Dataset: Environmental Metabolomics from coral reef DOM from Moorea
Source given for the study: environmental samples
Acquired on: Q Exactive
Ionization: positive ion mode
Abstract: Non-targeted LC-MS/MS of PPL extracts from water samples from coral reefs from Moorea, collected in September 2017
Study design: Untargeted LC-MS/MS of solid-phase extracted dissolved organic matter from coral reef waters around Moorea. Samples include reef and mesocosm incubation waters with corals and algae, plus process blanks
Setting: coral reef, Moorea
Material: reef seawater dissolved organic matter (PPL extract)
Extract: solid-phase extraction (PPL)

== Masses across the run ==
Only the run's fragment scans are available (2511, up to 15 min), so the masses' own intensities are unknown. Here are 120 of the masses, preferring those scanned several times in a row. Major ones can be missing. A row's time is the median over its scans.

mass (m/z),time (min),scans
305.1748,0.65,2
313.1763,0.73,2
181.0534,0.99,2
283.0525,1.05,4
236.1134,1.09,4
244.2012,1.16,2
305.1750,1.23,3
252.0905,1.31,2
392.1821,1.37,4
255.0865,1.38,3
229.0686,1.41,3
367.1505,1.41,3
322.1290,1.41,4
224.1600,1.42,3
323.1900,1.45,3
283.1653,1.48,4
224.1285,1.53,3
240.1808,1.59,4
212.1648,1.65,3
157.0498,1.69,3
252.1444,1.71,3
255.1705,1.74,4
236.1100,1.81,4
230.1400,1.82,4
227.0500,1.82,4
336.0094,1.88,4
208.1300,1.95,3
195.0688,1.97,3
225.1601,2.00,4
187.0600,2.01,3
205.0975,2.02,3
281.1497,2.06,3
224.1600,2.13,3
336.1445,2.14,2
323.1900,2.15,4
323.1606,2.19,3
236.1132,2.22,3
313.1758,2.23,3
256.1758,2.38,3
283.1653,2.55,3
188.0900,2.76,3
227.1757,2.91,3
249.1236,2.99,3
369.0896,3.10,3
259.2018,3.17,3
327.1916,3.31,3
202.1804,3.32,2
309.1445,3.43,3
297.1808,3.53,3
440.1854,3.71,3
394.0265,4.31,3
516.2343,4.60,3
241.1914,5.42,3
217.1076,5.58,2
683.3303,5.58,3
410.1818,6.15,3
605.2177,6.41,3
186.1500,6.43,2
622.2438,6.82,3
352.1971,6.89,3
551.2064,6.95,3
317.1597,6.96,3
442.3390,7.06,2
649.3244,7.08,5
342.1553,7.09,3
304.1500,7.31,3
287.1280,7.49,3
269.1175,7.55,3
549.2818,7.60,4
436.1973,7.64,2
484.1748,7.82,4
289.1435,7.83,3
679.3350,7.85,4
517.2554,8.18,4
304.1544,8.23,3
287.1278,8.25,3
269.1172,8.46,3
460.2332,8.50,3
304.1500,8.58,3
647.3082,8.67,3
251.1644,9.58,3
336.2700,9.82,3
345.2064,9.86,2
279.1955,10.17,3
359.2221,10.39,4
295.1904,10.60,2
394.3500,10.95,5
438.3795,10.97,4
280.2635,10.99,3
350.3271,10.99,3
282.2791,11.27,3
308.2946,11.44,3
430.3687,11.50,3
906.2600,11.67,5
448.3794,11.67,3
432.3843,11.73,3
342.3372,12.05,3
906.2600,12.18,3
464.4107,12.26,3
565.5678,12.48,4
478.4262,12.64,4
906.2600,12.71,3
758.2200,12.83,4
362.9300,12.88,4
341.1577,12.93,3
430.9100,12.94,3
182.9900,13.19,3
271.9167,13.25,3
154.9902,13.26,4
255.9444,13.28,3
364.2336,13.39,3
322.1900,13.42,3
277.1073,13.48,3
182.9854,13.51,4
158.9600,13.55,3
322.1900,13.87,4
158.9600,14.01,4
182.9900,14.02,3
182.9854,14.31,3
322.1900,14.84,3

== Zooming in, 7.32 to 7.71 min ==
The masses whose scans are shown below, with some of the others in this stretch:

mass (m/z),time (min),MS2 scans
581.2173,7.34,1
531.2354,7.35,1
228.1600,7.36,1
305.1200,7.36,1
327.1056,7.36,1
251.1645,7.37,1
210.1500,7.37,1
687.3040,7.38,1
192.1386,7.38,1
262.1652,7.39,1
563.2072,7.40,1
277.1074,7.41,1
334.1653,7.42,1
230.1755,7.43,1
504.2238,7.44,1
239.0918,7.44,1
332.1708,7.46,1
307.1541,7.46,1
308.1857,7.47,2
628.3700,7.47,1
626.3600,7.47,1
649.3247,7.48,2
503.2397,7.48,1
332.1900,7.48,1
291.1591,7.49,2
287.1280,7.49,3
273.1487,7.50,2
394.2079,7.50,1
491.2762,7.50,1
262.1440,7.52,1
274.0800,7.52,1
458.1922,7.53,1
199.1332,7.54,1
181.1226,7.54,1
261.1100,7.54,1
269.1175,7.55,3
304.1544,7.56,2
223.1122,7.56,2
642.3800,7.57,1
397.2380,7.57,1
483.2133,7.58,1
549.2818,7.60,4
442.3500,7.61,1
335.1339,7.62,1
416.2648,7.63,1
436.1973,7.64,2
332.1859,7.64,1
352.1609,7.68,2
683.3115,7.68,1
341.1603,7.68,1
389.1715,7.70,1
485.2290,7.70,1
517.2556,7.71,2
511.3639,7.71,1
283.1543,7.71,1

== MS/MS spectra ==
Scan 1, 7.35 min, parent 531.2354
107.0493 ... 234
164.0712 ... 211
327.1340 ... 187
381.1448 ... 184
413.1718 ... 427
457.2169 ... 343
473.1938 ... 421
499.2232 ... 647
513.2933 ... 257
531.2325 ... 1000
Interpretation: Small ions: 107.0493 C7H7O+. No formula scored well. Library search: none.

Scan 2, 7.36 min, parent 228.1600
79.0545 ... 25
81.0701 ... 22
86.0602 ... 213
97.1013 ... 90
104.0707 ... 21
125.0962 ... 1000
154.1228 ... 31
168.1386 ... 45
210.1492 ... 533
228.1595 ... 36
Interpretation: C12H22NO3+; most likely C12H21NO3 as [M+H]+. No structure assigned.
Peak assignments: 86.0602 C4H8NO+ | 97.1013 C7H13+ | 125.0962 C8H13O+ | 168.1386 C10H18NO+ (loss of C2H4O2) | 210.1492 C12H20NO2+ (loss of H2O) | 228.1595 C12H22NO3+ precursor

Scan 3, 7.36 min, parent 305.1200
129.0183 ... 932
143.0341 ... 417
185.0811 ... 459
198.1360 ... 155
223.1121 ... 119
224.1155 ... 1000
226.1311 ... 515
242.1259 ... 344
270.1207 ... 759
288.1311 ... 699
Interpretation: No formula scored well. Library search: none.

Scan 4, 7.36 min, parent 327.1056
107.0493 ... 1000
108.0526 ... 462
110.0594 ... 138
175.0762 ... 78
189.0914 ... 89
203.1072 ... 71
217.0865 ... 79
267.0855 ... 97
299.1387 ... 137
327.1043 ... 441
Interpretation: Best ion formula, uncertain: C13H20NaO8+. A better scan would help confirm this.
Peak assignments: 107.0493 C7H7O+ | 175.0762 C11H11O2+ | 189.0914 C12H13O2+ | 327.1043 C13H20NaO8+ precursor

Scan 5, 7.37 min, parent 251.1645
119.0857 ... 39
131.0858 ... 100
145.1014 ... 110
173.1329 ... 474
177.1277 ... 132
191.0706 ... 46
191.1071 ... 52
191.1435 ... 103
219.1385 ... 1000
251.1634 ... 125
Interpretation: C15H23O3+; most likely C15H22O3 as [M+H]+. No structure assigned.
Peak assignments: 131.0858 C10H11+ | 145.1014 C11H13+ | 173.1329 C13H17+ (loss of C2H6O3) | 177.1277 C12H17O+ (loss of C3H6O2) | 191.1071 C12H15O2+ (loss of C3H8O) | 191.1435 C13H19O+ (loss of C2H4O2) | 219.1385 C14H19O2+ (loss of CH4O) | 251.1634 C15H23O3+ precursor

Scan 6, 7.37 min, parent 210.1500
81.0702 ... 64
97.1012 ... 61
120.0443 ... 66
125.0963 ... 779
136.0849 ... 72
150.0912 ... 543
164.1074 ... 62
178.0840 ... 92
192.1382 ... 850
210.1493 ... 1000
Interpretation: C12H20NO2+; most likely C12H19NO2 as [M+H]+. No structure assigned.
Peak assignments: 81.0702 C6H9+ | 97.1012 C7H13+ | 125.0963 C8H13O+ (loss of C4H7NO) | 150.0912 C9H12NO+ (loss of C3H8O) | 164.1074 C10H14NO+ (loss of C2H6O) | 192.1382 C12H18NO+ (loss of H2O) | 210.1493 C12H20NO2+ precursor

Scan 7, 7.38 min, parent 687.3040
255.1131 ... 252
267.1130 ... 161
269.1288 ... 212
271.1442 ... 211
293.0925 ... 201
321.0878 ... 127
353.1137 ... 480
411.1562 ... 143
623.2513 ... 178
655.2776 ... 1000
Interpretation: Best ion formula, uncertain: C37H43N4O9+.
Peak assignments: 255.1131 C15H15N2O2+ | 267.1130 C16H15N2O2+ | 269.1288 C16H17N2O2+ | 271.1442 C16H19N2O2+ | 293.0925 C17H13N2O3+ | 321.0878 C18H13N2O4+ | 353.1137 C19H17N2O5+ | 411.1562 C22H23N2O6+ | 623.2513 C35H35N4O7+ | 655.2776 C36H39N4O8+ (loss of CH4O)

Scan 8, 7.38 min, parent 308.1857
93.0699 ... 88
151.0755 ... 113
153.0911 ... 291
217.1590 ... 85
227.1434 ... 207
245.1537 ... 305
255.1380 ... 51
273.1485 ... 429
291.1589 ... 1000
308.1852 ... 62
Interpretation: C17H26NO4+; most likely C17H22O4 as [M+NH4]+. No structure assigned.
Peak assignments: 93.0699 C7H9+ | 151.0755 C9H11O2+ | 153.0911 C9H13O2+ | 217.1590 C15H21O+ (loss of C2H5NO3) | 227.1434 C16H19O+ | 245.1537 C16H21O2+ (loss of CH5NO2) | 255.1380 C17H19O2+ (loss of 2 H2O + NH3) | 273.1485 C17H21O3+ (loss of H2O + NH3) | 291.1589 C17H23O4+ (loss of NH3) | 308.1852 C17H26NO4+ precursor

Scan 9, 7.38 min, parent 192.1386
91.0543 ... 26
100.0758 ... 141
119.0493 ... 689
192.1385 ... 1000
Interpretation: Tentatively DEET, CCN(CC)C(=O)c1cccc(C)c1 (C12H17NO, [M+H]+).
Chance of each structure for C12H17NO [M+H]+: DEET, CCN(CC)C(=O)c1cccc(C)c1 (0.52) | none of these (0.48)
Peak assignments: 100.0758 C5H10NO+ (loss of C7H8) | 119.0493 C8H7O+ (loss of C4H11N) | 192.1385 C12H18NO+ precursor

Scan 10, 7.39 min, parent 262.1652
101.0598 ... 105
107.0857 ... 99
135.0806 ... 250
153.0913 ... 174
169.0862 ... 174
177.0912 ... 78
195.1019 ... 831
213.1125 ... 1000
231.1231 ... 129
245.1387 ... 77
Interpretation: C12H24NO5+; most likely C12H20O5 as [M+NH4]+. No structure assigned.
Peak assignments: 101.0598 C5H9O2+ | 107.0857 C8H11+ | 135.0806 C9H11O+ | 153.0913 C9H13O2+ | 169.0862 C9H13O3+ | 177.0912 C11H13O2+ | 195.1019 C11H15O3+ | 213.1125 C11H17O4+ | 231.1231 C11H19O5+ (loss of CH5N) | 245.1387 C12H21O5+ (loss of NH3)

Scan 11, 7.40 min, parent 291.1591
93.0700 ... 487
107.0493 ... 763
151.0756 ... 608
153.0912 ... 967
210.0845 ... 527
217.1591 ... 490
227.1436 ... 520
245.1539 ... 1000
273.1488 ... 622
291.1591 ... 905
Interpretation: Elutes with scan 8, and together they fit one molecule, C17H22O4, as [M+NH4]+ there and [M+H]+ here. The ion is then C17H23O4+.
Peak assignments: 93.0700 C7H9+ | 107.0493 C7H7O+ | 151.0756 C9H11O2+ | 153.0912 C9H13O2+ | 217.1591 C15H21O+ (loss of C2H2O3) | 227.1436 C16H19O+ (loss of CH2O2 + H2O) | 245.1539 C16H21O2+ (loss of CH2O2) | 273.1488 C17H21O3+ (loss of H2O) | 291.1591 C17H23O4+ precursor

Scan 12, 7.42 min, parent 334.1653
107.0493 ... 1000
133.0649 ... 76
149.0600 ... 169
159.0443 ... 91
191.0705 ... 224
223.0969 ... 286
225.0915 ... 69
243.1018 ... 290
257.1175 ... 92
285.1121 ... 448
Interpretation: Best ion formula, uncertain: C18H24NO5+.
Peak assignments: 107.0493 C7H7O+ | 133.0649 C9H9O+ | 149.0600 C9H9O2+ | 159.0443 C10H7O2+ | 191.0705 C11H11O3+ | 223.0969 C12H15O4+ | 225.0915 C15H13O2+ | 243.1018 C15H15O3+ (loss of C3H9NO2) | 257.1175 C16H17O3+ (loss of C2H7NO2) | 285.1121 C17H17O4+

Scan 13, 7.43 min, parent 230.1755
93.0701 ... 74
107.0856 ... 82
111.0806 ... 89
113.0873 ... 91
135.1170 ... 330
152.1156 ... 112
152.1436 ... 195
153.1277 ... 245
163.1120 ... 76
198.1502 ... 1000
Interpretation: C12H24NO3+; most likely C12H23NO3 as [M+H]+. No structure assigned.

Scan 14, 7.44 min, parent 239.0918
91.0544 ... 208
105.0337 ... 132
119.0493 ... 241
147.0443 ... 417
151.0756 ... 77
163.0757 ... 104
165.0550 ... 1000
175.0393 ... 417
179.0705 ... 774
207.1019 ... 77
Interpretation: Ion formula C12H15O5+; adduct and structure open.
Peak assignments: 91.0544 C7H7+ | 105.0337 C7H5O+ | 119.0493 C8H7O+ | 147.0443 C9H7O2+ (loss of C3H8O3) | 151.0756 C9H11O2+ (loss of C3H4O3) | 163.0757 C10H11O2+ (loss of C2H4O3) | 165.0550 C9H9O3+ (loss of C3H6O2) | 175.0393 C10H7O3+ | 179.0705 C10H11O3+ (loss of C2H4O2)

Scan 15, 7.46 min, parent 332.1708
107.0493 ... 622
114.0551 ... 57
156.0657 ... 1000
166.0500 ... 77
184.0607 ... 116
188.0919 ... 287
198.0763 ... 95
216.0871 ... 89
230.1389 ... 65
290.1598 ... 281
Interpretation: C15H26NO7+; most likely C15H25NO7 as [M+H]+. No structure assigned. Likely class: Carboxylic acids and derivatives.
Peak assignments: 107.0493 C7H7O+ | 114.0551 C5H8NO2+ | 156.0657 C7H10NO3+ | 166.0500 C8H8NO3+ | 184.0607 C8H10NO4+ | 188.0919 C8H14NO4+ | 198.0763 C9H12NO4+ | 216.0871 C9H14NO5+ | 230.1389 C11H20NO4+ | 290.1598 C13H24NO6+ (loss of C2H2O)

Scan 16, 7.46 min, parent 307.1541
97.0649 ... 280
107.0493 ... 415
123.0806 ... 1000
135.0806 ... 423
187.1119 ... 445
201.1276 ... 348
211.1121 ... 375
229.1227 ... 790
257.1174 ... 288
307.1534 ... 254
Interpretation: C17H23O5+; most likely C17H22O5 as [M+H]+. No structure assigned.
Peak assignments: 97.0649 C6H9O+ | 107.0493 C7H7O+ | 123.0806 C8H11O+ | 135.0806 C9H11O+ | 187.1119 C13H15O+ | 201.1276 C14H17O+ | 211.1121 C15H15O+ | 229.1227 C15H17O2+ (loss of C2H6O3) | 257.1174 C16H17O3+ | 307.1534 C17H23O5+ precursor

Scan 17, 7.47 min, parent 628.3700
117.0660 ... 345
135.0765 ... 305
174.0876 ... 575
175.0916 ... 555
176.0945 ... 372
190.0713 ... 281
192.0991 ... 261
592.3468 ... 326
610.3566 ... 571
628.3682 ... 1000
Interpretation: Small ions: 174.0876 C6H12N3O3+, 117.0660 C4H9N2O2+. No formula scored well. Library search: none.

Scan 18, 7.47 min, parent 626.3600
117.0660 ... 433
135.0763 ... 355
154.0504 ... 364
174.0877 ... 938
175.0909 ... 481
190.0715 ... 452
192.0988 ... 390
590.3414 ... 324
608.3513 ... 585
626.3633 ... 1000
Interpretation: Mass differences fit H2O to 608.3513. Small ions: 174.0877 C6H12N3O3+, 154.0504 C7H8NO3+, 117.0660 C4H9N2O2+. No formula scored well. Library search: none.

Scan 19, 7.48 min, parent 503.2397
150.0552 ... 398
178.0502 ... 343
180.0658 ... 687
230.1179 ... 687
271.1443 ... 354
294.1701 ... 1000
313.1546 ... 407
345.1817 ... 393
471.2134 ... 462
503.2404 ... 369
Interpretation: Mass differences fit CH4O to 471.2134. Tentative formulas, best first: C26H35N2O8+, score 0.75. Under C26H35N2O8+: assigned product ions: 471.2134 C25H31N2O7+, 345.1817 C19H25N2O4+, 313.1546 C18H21N2O3+, 294.1701 C16H24NO4+, 271.1443 C16H19N2O2+, 230.1179 C14H16NO2+, 180.0658 C9H10NO3+, 178.0502 C9H8NO3+, 150.0552 C8H8NO2+. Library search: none.

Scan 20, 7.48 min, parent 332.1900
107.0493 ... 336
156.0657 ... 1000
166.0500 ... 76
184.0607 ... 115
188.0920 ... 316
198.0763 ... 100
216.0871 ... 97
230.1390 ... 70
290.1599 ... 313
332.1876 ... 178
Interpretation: Best ion formula, uncertain: C16H30NO4S+. A better scan would help confirm this.
Peak assignments: 107.0493 C7H7O+ | 156.0657 C7H10NO3+ | 166.0500 C8H8NO3+ | 184.0607 C8H10NO4+ | 188.0920 C8H14NO4+ | 198.0763 C9H12NO4+ | 230.1390 C11H20NO4+ | 332.1876 C16H30NO4S+ precursor

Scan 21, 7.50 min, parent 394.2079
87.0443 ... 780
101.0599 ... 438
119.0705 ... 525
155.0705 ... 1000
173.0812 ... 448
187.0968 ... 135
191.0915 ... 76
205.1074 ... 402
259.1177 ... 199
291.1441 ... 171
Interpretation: C17H32NO9+; most likely C17H28O9 as [M+NH4]+. No structure assigned. Likely class: Carboxylic acids and derivatives.
Peak assignments: 87.0443 C4H7O2+ | 101.0599 C5H9O2+ | 119.0705 C5H11O3+ | 155.0705 C8H11O3+ | 173.0812 C8H13O4+ | 187.0968 C9H15O4+ | 191.0915 C8H15O5+ | 205.1074 C9H17O5+ | 259.1177 C12H19O6+ | 291.1441 C13H23O7+

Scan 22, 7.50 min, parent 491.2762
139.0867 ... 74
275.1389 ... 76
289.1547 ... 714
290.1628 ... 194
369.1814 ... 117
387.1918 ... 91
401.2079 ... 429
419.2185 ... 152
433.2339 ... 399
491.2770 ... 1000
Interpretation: Small ions: 139.0867 C7H11N2O+. Tentative formulas, best first: C26H39N2O7+, score 0.16. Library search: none.

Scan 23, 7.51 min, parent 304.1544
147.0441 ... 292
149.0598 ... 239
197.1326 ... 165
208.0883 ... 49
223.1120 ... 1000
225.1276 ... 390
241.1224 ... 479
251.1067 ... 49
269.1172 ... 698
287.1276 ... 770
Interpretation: C17H22NO4+; most likely C17H18O4 as [M+NH4]+. No structure assigned.
Peak assignments: 147.0441 C9H7O2+ | 149.0598 C9H9O2+ | 197.1326 C15H17+ | 223.1120 C16H15O+ | 225.1276 C16H17O+ (loss of CH5NO3) | 241.1224 C16H17O2+ (loss of CH5NO2) | 251.1067 C17H15O2+ (loss of 2 H2O + NH3) | 269.1172 C17H17O3+ (loss of H2O + NH3) | 287.1276 C17H19O4+ (loss of NH3)

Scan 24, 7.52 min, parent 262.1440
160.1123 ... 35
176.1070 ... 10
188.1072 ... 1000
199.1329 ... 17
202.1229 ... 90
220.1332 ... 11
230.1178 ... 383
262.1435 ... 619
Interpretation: Ion formula C15H20NO3+; adduct and structure open.
Peak assignments: 188.1072 C12H14NO+ (loss of C3H6O2) | 202.1229 C13H16NO+ (loss of C2H4O2) | 230.1178 C14H16NO2+ (loss of CH4O) | 262.1435 C15H20NO3+ precursor

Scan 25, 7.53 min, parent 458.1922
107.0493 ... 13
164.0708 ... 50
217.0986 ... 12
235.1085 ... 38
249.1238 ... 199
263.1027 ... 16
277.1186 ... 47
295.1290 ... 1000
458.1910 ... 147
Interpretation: Ion formula C23H28N3O7+; adduct and structure open.
Peak assignments: 164.0708 C9H10NO2+ | 249.1238 C13H17N2O3+ | 277.1186 C14H17N2O4+ | 295.1290 C14H19N2O5+ | 458.1910 C23H28N3O7+ precursor

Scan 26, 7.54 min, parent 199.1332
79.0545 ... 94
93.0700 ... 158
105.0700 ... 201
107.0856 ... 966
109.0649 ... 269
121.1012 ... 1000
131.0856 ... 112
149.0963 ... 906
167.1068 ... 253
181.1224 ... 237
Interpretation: C11H19O3+; most likely C11H18O3 as [M+H]+. No structure assigned.
Peak assignments: 79.0545 C6H7+ | 93.0700 C7H9+ | 105.0700 C8H9+ | 107.0856 C8H11+ (loss of C3H8O3) | 109.0649 C7H9O+ (loss of C4H10O2) | 121.1012 C9H13+ (loss of C2H6O3) | 131.0856 C10H11+ | 149.0963 C10H13O+ | 167.1068 C10H15O2+ (loss of CH4O) | 181.1224 C11H17O2+ (loss of H2O)

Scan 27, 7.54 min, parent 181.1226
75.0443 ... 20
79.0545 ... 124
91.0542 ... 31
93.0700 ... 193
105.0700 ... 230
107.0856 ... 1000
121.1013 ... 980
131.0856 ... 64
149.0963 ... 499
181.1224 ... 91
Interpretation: Appears at about the same time as scan 26, and the two masses fit one molecule, C11H18O3, as [M+H]+ there and [M+H-H2O]+ here. So this ion is probably C11H17O2+.
Peak assignments: 79.0545 C6H7+ | 93.0700 C7H9+ (loss of C4H8O2) | 105.0700 C8H9+ (loss of C3H8O2) | 107.0856 C8H11+ (loss of C3H6O2) | 121.1013 C9H13+ (loss of C2H4O2) | 131.0856 C10H11+ | 149.0963 C10H13O+ (loss of CH4O) | 181.1224 C11H17O2+ precursor

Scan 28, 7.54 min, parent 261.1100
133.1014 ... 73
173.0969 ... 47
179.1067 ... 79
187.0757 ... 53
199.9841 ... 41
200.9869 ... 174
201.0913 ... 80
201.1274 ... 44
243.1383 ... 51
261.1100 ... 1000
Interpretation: C13H18NaO4+; most likely C13H18O4 as [M+Na]+. No structure assigned.
Peak assignments: 133.1014 C10H13+ | 173.0969 C12H13O+ | 179.1067 C11H15O2+ (loss of C2H3NaO2) | 187.0757 C12H11O2+ | 201.0913 C13H13O2+ | 261.1100 C13H18NaO4+ precursor

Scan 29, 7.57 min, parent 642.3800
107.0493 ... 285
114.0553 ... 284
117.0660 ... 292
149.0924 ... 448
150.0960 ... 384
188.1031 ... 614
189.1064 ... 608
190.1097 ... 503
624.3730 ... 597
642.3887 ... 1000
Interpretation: Small ions: 149.0924 C5H13N2O3+, 117.0660 C4H9N2O2+, 114.0553 C5H8NO2+, 107.0493 C7H7O+. No formula scored well. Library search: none.

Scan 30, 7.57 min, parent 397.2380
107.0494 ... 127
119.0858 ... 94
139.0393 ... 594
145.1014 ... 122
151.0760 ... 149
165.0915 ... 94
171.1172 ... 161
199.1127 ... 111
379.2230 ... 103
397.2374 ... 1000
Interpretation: C25H33O4+; most likely C25H32O4 as [M+H]+. No structure assigned.
Chance of each structure for C25H32O4 [M+H]+: Melengestrol acetate, C=C1CC2C3C=C(C)C4=CC(=O)CCC4(C)C3CCC2(C)C1(OC(C)=O)C(C)=O (0.32) | CC1(C)C(=O)C=CC2(C)C3CCC4(C)C(c5ccoc5)CC5OC54C3C(O)CC12 (0.09) | Anthracimycin, CC1=CCC2C(C=CC3C(C)C=CC=CC(C)OC(=O)C(C)C(=O)C=C(O)C32)C1 (0.05) | none of these (0.54)
Peak assignments: 107.0494 C7H7O+ | 119.0858 C9H11+ | 139.0393 C7H7O3+ | 145.1014 C11H13+ | 151.0760 C9H11O2+ | 165.0915 C10H13O2+ | 171.1172 C13H15+ | 199.1127 C14H15O+ | 397.2374 C25H33O4+ precursor

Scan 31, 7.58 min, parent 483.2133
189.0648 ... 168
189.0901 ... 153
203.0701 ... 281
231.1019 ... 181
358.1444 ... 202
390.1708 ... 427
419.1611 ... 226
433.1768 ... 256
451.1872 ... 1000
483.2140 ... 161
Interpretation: C26H31N2O7+; most likely C26H30N2O7 as [M+H]+. No structure assigned.
Peak assignments: 203.0701 C12H11O3+ | 231.1019 C14H15O3+ | 358.1444 C23H20NO3+ | 390.1708 C24H24NO4+ (loss of C2H7NO3) | 419.1611 C24H23N2O5+ | 433.1768 C25H25N2O5+ | 451.1872 C25H27N2O6+ (loss of CH4O) | 483.2140 C26H31N2O7+ precursor

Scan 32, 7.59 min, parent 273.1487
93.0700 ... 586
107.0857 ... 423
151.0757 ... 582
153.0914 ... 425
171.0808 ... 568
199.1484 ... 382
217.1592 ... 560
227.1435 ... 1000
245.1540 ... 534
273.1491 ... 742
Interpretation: This mass peaks at the same time as that of scan 8, and together they fit one molecule, C17H22O4, as [M+NH4]+ there and [M+H-H2O]+ here. So this ion is probably C17H21O3+.
Peak assignments: 93.0700 C7H9+ | 107.0857 C8H11+ | 151.0757 C9H11O2+ | 153.0914 C9H13O2+ | 171.0808 C12H11O+ | 199.1484 C15H19+ (loss of C2H2O3) | 217.1592 C15H21O+ (loss of C2O2) | 227.1435 C16H19O+ (loss of CH2O2) | 245.1540 C16H21O2+ (loss of CO) | 273.1491 C17H21O3+ precursor

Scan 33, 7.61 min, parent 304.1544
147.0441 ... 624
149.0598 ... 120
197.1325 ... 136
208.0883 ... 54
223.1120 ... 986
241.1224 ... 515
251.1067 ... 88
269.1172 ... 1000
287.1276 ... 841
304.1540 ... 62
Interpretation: C17H22NO4+; most likely C17H18O4 as [M+NH4]+. No structure assigned.
Peak assignments: 147.0441 C9H7O2+ | 149.0598 C9H9O2+ | 197.1325 C15H17+ | 223.1120 C16H15O+ | 241.1224 C16H17O2+ (loss of CH5NO2) | 251.1067 C17H15O2+ (loss of 2 H2O + NH3) | 269.1172 C17H17O3+ (loss of H2O + NH3) | 287.1276 C17H19O4+ (loss of NH3) | 304.1540 C17H22NO4+ precursor

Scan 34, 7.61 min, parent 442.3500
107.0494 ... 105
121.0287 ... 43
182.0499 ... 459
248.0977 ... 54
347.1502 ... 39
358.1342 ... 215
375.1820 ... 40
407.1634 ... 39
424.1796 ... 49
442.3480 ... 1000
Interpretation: Small ions: 107.0494 C7H7O+. No formula scored well. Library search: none.

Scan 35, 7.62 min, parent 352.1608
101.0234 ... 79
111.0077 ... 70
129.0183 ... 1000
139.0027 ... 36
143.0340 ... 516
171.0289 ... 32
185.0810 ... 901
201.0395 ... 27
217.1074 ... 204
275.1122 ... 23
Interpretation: Tentatively CCCCOC(=O)COC(=O)CC(O)(CC(=O)OC)C(=O)OC or a related isomer (C14H22O9, [M+NH4]+). Likely class: Carboxylic acids and derivatives.
Peak assignments: 101.0234 C4H5O3+ | 111.0077 C5H3O3+ | 129.0183 C5H5O4+ | 143.0340 C6H7O4+ | 185.0810 C9H13O4+ | 217.1074 C10H17O5+

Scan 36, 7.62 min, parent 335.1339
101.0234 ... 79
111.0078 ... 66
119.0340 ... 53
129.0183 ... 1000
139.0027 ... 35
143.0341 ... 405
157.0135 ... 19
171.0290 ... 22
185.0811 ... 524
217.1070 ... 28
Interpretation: Appears at about the same time as scan 35, and the two masses fit one molecule, C14H22O9, as [M+NH4]+ there and [M+H]+ here. That would make the ion C14H23O9+.
Peak assignments: 101.0234 C4H5O3+ | 111.0078 C5H3O3+ | 119.0340 C4H7O4+ | 129.0183 C5H5O4+ | 143.0341 C6H7O4+ | 185.0811 C9H13O4+

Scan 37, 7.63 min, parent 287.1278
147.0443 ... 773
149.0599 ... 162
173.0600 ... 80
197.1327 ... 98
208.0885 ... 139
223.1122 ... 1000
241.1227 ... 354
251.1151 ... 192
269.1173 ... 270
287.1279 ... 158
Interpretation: Appears at about the same time as scan 23, and together they fit one molecule, C17H18O4, as [M+NH4]+ there and [M+H]+ here. That would make the ion C17H19O4+.
Peak assignments: 147.0443 C9H7O2+ | 149.0599 C9H9O2+ | 173.0600 C11H9O2+ | 197.1327 C15H17+ (loss of C2H2O4) | 208.0885 C15H12O+• | 223.1122 C16H15O+ (loss of CH2O2 + H2O) | 241.1227 C16H17O2+ (loss of CH2O2) | 269.1173 C17H17O3+ (loss of H2O) | 287.1279 C17H19O4+ precursor

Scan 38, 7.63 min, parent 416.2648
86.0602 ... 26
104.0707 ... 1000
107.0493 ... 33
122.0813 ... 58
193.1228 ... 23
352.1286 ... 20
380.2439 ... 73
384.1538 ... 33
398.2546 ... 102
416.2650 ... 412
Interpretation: Best ion formula, uncertain: C21H38NO7+.
Peak assignments: 104.0707 C4H10NO2+ | 122.0813 C4H12NO3+ | 380.2439 C21H34NO5+ (loss of 2 H2O) | 398.2546 C21H36NO6+ (loss of H2O) | 416.2650 C21H38NO7+ precursor

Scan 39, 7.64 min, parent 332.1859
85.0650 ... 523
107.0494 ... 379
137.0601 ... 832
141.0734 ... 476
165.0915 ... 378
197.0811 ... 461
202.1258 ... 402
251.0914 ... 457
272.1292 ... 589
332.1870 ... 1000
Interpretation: Ion formula C19H26NO4+; adduct and structure open.
Peak assignments: 85.0650 C5H9O+ | 107.0494 C7H7O+ | 137.0601 C8H9O2+ | 165.0915 C10H13O2+ | 197.0811 C10H13O4+ | 272.1292 C16H18NO3+ (loss of C3H8O) | 332.1870 C19H26NO4+ precursor

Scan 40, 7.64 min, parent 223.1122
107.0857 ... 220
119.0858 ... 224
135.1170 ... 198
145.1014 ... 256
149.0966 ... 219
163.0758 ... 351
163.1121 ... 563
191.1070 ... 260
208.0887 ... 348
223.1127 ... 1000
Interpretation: Ion formula C16H15O+; adduct and structure open.

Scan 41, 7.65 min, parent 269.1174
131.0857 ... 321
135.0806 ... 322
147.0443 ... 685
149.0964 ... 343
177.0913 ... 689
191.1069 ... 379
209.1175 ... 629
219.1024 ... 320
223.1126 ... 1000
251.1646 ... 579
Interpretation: Appears at about the same time as scan 23, and together they fit one molecule, C17H18O4, as [M+NH4]+ there and [M+H-H2O]+ here. The ion is then C17H17O3+.
Peak assignments: 131.0857 C10H11+ | 135.0806 C9H11O+ | 147.0443 C9H7O2+ | 149.0964 C10H13O+ | 177.0913 C11H13O2+ (loss of C6H4O) | 219.1024 C13H15O3+ (loss of C4H2) | 223.1126 C16H15O+ (loss of CH2O2)

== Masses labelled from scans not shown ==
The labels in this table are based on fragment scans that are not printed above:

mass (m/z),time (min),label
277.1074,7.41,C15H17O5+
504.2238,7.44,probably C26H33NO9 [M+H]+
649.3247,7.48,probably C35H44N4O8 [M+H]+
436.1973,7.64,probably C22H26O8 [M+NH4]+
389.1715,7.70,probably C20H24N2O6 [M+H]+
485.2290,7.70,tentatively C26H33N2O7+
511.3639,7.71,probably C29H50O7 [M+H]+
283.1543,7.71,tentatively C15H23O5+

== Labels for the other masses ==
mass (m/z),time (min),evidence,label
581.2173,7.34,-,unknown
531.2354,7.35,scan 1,unknown
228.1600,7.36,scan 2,probably C12H21NO3 [M+H]+
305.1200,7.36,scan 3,unknown
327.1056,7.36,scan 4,tentatively C13H20NaO8+
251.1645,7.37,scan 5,probably C15H22O3 [M+H]+
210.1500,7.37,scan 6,probably C12H19NO2 [M+H]+
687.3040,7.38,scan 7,tentatively C37H43N4O9+
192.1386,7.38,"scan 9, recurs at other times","tentatively DEET, C12H17NO [M+H]+ (perhaps background, or a peak's tail)"
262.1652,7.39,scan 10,probably C12H20O5 [M+NH4]+
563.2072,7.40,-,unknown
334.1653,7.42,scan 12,tentatively C18H24NO5+
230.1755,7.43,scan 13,probably C12H23NO3 [M+H]+
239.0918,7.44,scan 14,C12H15O5+
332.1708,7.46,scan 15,probably C15H25NO7 [M+H]+
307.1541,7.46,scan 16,probably C17H22O5 [M+H]+
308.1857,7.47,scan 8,probably C17H22O4 [M+NH4]+
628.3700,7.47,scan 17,unknown
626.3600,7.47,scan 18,unknown
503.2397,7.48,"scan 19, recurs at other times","unknown (perhaps background, or a peak's tail)"
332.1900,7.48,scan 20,tentatively C16H30NO4S+
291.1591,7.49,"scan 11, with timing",probably [M+H]+ of the molecule that gives 308.1857 (C17H22O4)
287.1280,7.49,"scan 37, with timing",probably [M+H]+ of the molecule that gives 304.1544 (C17H18O4)
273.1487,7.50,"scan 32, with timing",probably [M+H-H2O]+ of the molecule that gives 308.1857 (C17H22O4)
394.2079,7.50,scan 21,probably C17H28O9 [M+NH4]+
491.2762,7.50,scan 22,unknown
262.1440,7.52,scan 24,C15H20NO3+
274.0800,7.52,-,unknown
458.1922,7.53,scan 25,C23H28N3O7+
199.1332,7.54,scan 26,probably C11H18O3 [M+H]+
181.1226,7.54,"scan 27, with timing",probably [M+H-H2O]+ of the molecule that gives 199.1332 (C11H18O3)
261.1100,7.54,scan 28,probably C13H18O4 [M+Na]+
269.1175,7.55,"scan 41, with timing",probably [M+H-H2O]+ of the molecule that gives 304.1544 (C17H18O4)
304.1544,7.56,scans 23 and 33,probably C17H18O4 [M+NH4]+
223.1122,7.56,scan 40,probably C16H15O+
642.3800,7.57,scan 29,unknown
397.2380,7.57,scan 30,probably C25H32O4 [M+H]+
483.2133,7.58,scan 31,probably C26H30N2O7 [M+H]+
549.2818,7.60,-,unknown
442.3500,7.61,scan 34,unknown
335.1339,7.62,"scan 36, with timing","probably [M+H]+ of the molecule that gives 352.1609 (tentatively CCCCOC(=O)COC(=O)CC(O)(CC(=O)OC)C(=O)OC or an isomer), usually a lab contaminant"
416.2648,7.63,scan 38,tentatively C21H38NO7+
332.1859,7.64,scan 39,C19H26NO4+
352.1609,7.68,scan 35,"tentatively CCCCOC(=O)COC(=O)CC(O)(CC(=O)OC)C(=O)OC or an isomer, C14H22O9 [M+NH4]+, usually a lab contaminant"
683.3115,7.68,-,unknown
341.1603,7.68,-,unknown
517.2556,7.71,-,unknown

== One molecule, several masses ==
- At 7.47 min, 3 masses probably come from one molecule, C17H22O4: 308.1857 [M+NH4]+, 291.1591 [M+H]+ and 273.1487 [M+H-H2O]+.
- At 7.54 min, 2 masses probably come from one molecule, C11H18O3: 199.1332 [M+H]+ and 181.1226 [M+H-H2O]+.
- At 7.56 min, 3 masses probably come from one molecule, C17H18O4: 304.1544 [M+NH4]+, 287.1280 [M+H]+ and 269.1175 [M+H-H2O]+.
- At 7.68 min, 2 masses probably come from one molecule, tentatively CCCCOC(=O)COC(=O)CC(O)(CC(=O)OC)C(=O)OC or an isomer (C14H22O9), usually a lab contaminant: 352.1609 [M+NH4]+ and 335.1339 [M+H]+.